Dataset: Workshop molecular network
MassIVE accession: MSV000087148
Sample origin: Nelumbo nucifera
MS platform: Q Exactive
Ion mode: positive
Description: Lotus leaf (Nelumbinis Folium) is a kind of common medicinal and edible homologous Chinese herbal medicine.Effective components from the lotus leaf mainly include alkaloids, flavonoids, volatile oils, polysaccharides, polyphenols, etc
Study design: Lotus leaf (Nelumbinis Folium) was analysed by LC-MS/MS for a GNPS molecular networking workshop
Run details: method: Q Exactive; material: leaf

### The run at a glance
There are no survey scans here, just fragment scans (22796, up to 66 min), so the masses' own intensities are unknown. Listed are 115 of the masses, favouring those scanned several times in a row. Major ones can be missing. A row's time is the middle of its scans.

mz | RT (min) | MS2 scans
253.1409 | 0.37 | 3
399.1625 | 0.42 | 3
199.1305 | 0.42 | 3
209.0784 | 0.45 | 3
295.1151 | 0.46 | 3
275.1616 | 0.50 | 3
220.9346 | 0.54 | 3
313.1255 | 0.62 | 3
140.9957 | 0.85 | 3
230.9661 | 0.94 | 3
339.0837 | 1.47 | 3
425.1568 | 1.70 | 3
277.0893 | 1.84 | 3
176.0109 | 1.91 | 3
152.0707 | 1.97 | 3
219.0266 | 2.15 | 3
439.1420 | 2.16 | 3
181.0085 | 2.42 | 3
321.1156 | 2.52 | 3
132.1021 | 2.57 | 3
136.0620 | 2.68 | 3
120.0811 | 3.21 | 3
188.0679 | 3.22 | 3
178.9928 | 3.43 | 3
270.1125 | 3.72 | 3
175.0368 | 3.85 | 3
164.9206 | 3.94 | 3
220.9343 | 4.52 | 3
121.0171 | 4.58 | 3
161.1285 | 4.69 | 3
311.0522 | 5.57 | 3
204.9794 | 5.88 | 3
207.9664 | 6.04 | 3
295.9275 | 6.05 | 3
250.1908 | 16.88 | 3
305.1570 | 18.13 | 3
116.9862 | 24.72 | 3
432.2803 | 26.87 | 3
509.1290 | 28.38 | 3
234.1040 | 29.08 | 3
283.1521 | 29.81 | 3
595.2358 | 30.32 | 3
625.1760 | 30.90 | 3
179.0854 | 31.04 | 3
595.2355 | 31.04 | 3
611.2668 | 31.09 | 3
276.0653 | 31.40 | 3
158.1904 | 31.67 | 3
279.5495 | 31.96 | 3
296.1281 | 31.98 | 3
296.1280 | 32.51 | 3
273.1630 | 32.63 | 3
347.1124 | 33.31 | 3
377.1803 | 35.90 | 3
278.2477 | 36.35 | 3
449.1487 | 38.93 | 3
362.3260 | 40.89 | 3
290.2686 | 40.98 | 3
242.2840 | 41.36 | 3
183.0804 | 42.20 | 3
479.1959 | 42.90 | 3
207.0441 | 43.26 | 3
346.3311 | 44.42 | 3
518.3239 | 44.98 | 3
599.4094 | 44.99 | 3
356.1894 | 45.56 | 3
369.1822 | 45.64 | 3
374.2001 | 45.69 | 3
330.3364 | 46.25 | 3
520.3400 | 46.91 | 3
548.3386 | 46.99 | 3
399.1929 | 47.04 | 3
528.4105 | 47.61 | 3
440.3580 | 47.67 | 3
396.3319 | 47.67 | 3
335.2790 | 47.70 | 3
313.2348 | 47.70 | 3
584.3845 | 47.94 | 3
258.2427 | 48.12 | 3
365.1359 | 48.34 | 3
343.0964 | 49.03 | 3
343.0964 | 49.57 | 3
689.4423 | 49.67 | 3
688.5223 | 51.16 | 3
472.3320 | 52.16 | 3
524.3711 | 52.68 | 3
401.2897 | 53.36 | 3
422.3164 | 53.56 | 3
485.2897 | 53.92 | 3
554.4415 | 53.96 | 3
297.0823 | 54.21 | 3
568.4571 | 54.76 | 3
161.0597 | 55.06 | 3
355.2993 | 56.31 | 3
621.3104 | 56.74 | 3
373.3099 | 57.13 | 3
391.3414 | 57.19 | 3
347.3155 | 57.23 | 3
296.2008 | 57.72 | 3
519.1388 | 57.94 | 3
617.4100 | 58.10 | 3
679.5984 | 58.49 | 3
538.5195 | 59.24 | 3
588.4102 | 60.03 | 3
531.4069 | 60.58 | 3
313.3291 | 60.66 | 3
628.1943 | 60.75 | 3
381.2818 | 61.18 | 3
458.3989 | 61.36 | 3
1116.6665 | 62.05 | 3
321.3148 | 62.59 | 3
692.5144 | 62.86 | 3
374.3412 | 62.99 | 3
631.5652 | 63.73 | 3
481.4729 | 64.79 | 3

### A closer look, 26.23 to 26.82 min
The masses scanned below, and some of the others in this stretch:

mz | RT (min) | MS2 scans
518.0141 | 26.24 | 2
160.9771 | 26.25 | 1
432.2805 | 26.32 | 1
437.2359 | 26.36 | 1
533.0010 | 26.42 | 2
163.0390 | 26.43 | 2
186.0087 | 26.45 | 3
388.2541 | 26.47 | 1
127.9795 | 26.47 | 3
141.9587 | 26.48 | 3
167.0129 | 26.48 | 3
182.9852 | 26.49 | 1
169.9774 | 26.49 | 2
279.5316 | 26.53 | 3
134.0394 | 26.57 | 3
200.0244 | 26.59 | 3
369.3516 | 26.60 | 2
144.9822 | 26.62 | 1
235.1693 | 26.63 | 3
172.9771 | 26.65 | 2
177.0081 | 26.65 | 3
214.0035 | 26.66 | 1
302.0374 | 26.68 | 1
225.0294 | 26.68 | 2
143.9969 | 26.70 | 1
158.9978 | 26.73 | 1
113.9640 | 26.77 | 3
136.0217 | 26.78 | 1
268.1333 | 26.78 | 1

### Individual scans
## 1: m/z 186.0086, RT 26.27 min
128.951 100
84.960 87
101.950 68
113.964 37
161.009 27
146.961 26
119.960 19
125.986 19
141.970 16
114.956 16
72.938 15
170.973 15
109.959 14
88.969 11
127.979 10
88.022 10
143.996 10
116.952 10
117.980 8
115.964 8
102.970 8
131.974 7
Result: Reads as inorganic or metal-containing ion.

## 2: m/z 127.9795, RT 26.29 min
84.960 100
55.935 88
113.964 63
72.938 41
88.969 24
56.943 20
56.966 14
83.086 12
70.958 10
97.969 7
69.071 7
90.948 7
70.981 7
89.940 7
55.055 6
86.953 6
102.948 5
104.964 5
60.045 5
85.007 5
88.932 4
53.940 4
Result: Reads as inorganic or metal-containing ion.

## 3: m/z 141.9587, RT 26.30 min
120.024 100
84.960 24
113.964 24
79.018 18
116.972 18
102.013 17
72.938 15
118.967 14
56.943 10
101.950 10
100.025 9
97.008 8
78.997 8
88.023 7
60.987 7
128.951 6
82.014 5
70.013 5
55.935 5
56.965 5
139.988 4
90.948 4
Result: Mass differences fit CO to 113.964. No formula scored well. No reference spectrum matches.

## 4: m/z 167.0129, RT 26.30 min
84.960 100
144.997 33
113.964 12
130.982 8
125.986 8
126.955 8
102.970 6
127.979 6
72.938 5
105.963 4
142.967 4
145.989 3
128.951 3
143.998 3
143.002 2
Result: Reads as inorganic or metal-containing ion.

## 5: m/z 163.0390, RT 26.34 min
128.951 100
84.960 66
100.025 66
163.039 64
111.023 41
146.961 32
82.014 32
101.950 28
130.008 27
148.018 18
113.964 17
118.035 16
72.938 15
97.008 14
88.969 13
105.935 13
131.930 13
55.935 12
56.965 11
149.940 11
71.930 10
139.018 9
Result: Ion formula probably C9H7O3+. Possibly formed in the source. Much of the strong signal is not assigned to this ion.

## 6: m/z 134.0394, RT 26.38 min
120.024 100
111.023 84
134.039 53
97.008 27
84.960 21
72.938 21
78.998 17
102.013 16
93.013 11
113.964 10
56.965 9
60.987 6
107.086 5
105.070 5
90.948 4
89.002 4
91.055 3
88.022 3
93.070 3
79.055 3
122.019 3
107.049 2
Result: Mass differences fit CH4O to 102.013. No formula scored well. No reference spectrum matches.

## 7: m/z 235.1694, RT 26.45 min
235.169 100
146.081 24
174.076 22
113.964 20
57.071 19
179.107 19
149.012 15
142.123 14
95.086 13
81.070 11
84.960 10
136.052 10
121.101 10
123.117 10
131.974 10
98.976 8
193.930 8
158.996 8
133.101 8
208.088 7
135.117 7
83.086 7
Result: C15H23O2+; most likely C15H22O2 as [M+H]+. No structure assigned.

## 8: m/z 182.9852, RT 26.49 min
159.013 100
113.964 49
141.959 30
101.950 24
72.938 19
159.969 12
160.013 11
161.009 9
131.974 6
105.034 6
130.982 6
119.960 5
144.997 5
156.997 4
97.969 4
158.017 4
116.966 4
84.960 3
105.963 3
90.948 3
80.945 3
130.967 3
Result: Reads as inorganic or metal-containing ion.

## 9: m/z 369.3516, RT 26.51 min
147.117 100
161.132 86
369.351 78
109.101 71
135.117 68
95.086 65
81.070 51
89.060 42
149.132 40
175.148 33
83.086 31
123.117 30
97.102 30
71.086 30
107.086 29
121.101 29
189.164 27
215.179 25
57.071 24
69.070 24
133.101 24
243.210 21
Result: [M+H-H2O]+ of C27H46O; a weak lead is Cholesterol, CC(C)CCCC(C)C1CCC2C3CC=C4CC(O)CCC4(C)C3CCC12C or something close to it. Class: Steroids and steroid derivatives.
Peak formulas, by exact mass:
- 57.071 C4H9+
- 69.070 C5H9+
- 71.086 C5H11+
- 81.070 C6H9+
- 83.086 C6H11+
- 95.086 C7H11+
- 97.102 C7H13+
- 107.086 C8H11+
- 109.101 C8H13+
- 121.101 C9H13+
- 123.117 C9H15+
- 133.101 C10H13+
- 135.117 C10H15+
- 147.117 C11H15+
- 149.132 C11H17+
- 161.132 C12H17+
- 175.148 C13H19+
- 189.164 C14H21+
- 215.179 C16H23+
- 369.351 precursor
Chance of each structure for C27H46O [M+H-H2O]+:
- Cholesterol, CC(C)CCCC(C)C1CCC2C3CC=C4CC(O)CCC4(C)C3CCC12C 0.29
- other 0.71

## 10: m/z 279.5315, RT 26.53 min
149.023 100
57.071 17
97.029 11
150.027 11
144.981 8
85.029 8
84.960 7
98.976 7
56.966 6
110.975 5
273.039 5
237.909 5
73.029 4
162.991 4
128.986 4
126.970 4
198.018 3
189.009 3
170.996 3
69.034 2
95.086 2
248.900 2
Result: No formula scored well. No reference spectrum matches.

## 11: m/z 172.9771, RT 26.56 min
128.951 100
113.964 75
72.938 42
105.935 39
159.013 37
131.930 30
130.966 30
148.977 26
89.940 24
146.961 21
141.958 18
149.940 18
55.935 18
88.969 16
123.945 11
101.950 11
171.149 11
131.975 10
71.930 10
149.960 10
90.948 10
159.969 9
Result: Reads as inorganic or metal-containing ion.

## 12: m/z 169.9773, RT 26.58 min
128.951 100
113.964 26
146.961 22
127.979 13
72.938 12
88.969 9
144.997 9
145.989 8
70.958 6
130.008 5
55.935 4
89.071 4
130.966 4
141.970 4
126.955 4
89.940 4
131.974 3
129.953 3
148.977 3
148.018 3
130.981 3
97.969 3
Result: Reads as inorganic or metal-containing ion.

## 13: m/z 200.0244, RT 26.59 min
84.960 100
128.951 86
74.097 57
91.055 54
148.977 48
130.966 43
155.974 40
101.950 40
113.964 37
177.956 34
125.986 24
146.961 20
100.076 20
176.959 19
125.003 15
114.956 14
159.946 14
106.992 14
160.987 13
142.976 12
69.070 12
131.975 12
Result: Reads as inorganic or metal-containing ion.

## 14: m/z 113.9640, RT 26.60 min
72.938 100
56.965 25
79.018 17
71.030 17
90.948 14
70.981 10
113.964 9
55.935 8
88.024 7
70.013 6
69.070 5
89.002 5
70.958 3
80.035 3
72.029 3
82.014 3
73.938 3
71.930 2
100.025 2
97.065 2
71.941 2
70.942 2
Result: Probably not a sample metabolite as such: iron adduct ion, FeC2H4NO+.

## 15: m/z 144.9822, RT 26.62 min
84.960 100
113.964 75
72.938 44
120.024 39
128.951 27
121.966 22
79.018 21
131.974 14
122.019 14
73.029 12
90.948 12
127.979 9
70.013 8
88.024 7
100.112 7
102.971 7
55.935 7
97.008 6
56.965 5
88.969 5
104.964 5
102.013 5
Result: Reads as inorganic or metal-containing ion.

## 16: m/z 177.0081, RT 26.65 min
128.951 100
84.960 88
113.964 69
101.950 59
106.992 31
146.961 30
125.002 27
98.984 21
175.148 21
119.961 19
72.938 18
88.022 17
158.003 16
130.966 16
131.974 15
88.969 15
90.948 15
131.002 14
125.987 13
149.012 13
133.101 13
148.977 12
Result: Reads as inorganic or metal-containing ion.

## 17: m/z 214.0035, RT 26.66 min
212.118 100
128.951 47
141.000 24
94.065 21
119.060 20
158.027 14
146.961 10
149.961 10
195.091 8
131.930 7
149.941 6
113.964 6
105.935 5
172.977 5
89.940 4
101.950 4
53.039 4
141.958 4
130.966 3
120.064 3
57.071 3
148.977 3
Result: No formula scored well. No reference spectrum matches.

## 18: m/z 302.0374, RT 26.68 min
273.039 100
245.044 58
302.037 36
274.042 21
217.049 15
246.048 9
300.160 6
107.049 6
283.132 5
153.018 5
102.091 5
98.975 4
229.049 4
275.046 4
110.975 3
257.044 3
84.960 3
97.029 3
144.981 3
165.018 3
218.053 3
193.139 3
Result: The ion is C15H9O7+. The selected precursor is its M+1 isotope peak.

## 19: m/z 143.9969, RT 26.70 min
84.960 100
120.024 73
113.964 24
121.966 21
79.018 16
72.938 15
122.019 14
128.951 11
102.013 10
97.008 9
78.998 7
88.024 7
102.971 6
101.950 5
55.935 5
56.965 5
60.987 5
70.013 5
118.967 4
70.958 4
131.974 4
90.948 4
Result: Reads as inorganic or metal-containing ion.

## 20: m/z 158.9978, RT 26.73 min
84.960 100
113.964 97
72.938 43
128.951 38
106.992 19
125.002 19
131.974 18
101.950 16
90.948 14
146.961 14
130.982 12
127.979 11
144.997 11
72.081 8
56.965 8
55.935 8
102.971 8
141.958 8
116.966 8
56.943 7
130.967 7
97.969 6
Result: Reads as inorganic or metal-containing ion.

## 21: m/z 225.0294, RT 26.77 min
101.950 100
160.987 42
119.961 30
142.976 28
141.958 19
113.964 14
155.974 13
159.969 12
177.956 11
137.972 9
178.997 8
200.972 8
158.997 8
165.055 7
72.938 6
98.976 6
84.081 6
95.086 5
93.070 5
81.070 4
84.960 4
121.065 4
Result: Reads as inorganic or metal-containing ion.

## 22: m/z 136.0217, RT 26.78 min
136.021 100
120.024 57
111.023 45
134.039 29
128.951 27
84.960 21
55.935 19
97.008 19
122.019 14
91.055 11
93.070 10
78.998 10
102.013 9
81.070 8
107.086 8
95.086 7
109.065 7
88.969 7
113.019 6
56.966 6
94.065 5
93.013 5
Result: Ion formula probably C7H6NS+. The call may need more than this one scan. Much of the strong signal is not assigned to this ion.

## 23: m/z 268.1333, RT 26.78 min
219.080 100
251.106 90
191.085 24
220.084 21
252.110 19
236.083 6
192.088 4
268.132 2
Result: 1-methoxy-5,6,6a,7-tetrahydro-4H-dibenzo[de,g]quinolin-2-ol, C17H17NO2, [M+H]+, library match (level 2). SMILES c1(OC)c(O)cc2c3c1-c1ccccc1CC3NCC2. Class: Aporphines.
Peak formulas, by exact mass:
- 191.085 C15H11+ (loss of C2H7NO2)
- 219.080 C16H11O+
- 251.106 C17H15O2+ (loss of NH3)
- 268.132 precursor

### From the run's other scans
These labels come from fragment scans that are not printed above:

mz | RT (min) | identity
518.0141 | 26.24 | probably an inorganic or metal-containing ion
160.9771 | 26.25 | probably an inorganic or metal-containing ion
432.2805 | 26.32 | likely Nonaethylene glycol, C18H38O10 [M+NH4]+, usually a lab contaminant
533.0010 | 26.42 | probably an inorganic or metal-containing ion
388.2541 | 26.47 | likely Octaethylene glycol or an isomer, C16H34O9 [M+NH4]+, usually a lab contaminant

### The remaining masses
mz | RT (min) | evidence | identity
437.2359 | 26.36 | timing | probably [M+Na]+ of the molecule that gives 432.2805 (likely Nonaethylene glycol), usually a lab contaminant
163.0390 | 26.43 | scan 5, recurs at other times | tentatively C9H7O3+ (the spectrum may be mixed) (perhaps background, or a peak's tail)
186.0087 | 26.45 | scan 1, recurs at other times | probably an inorganic or metal-containing ion (perhaps background, or a peak's tail)
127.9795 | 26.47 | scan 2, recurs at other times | probably an inorganic or metal-containing ion (perhaps background, or a peak's tail)
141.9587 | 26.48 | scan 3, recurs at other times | not assigned (perhaps background, or a peak's tail)
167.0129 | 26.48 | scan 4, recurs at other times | probably an inorganic or metal-containing ion (perhaps background, or a peak's tail)
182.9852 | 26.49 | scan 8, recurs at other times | probably an inorganic or metal-containing ion (perhaps background, or a peak's tail)
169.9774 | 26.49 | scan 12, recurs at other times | probably an inorganic or metal-containing ion (perhaps background, or a peak's tail)
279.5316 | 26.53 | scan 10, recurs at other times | not assigned (perhaps background, or a peak's tail)
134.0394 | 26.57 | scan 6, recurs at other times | not assigned (perhaps background, or a peak's tail)
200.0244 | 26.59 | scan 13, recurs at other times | probably an inorganic or metal-containing ion (perhaps background, or a peak's tail)
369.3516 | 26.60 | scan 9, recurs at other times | tentatively Cholesterol or an isomer, C27H46O [M+H-H2O]+ (perhaps background, or a peak's tail)
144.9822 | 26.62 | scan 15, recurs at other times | probably an inorganic or metal-containing ion (perhaps background, or a peak's tail)
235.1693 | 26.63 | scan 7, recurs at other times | probably C15H22O2 [M+H]+ (perhaps background, or a peak's tail)
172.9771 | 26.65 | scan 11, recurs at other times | probably an inorganic or metal-containing ion (perhaps background, or a peak's tail)
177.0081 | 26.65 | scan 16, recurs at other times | probably an inorganic or metal-containing ion (perhaps background, or a peak's tail)
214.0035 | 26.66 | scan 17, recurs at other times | not assigned (perhaps background, or a peak's tail)
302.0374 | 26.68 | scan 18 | perhaps an isotope peak of C15H9O7+
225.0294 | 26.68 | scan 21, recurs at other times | probably an inorganic or metal-containing ion (perhaps background, or a peak's tail)
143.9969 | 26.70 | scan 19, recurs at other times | probably an inorganic or metal-containing ion (perhaps background, or a peak's tail)
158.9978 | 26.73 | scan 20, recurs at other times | probably an inorganic or metal-containing ion (perhaps background, or a peak's tail)
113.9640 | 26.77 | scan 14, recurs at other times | probably an iron adduct ion (perhaps background, or a peak's tail)
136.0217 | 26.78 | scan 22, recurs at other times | tentatively C7H6NS+ (the spectrum may be mixed) (perhaps background, or a peak's tail)
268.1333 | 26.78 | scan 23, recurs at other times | putatively 1-methoxy-5,6,6a,7-tetrahydro-4H-dibenzo[de,g]quinolin-2-ol, C17H17NO2 [M+H]+ (perhaps background, or a peak's tail)

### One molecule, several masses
- At 26.32 min, 2 masses probably come from one molecule, likely Nonaethylene glycol (C18H38O10), usually a lab contaminant: 432.2805 [M+NH4]+ and 437.2359 [M+Na]+.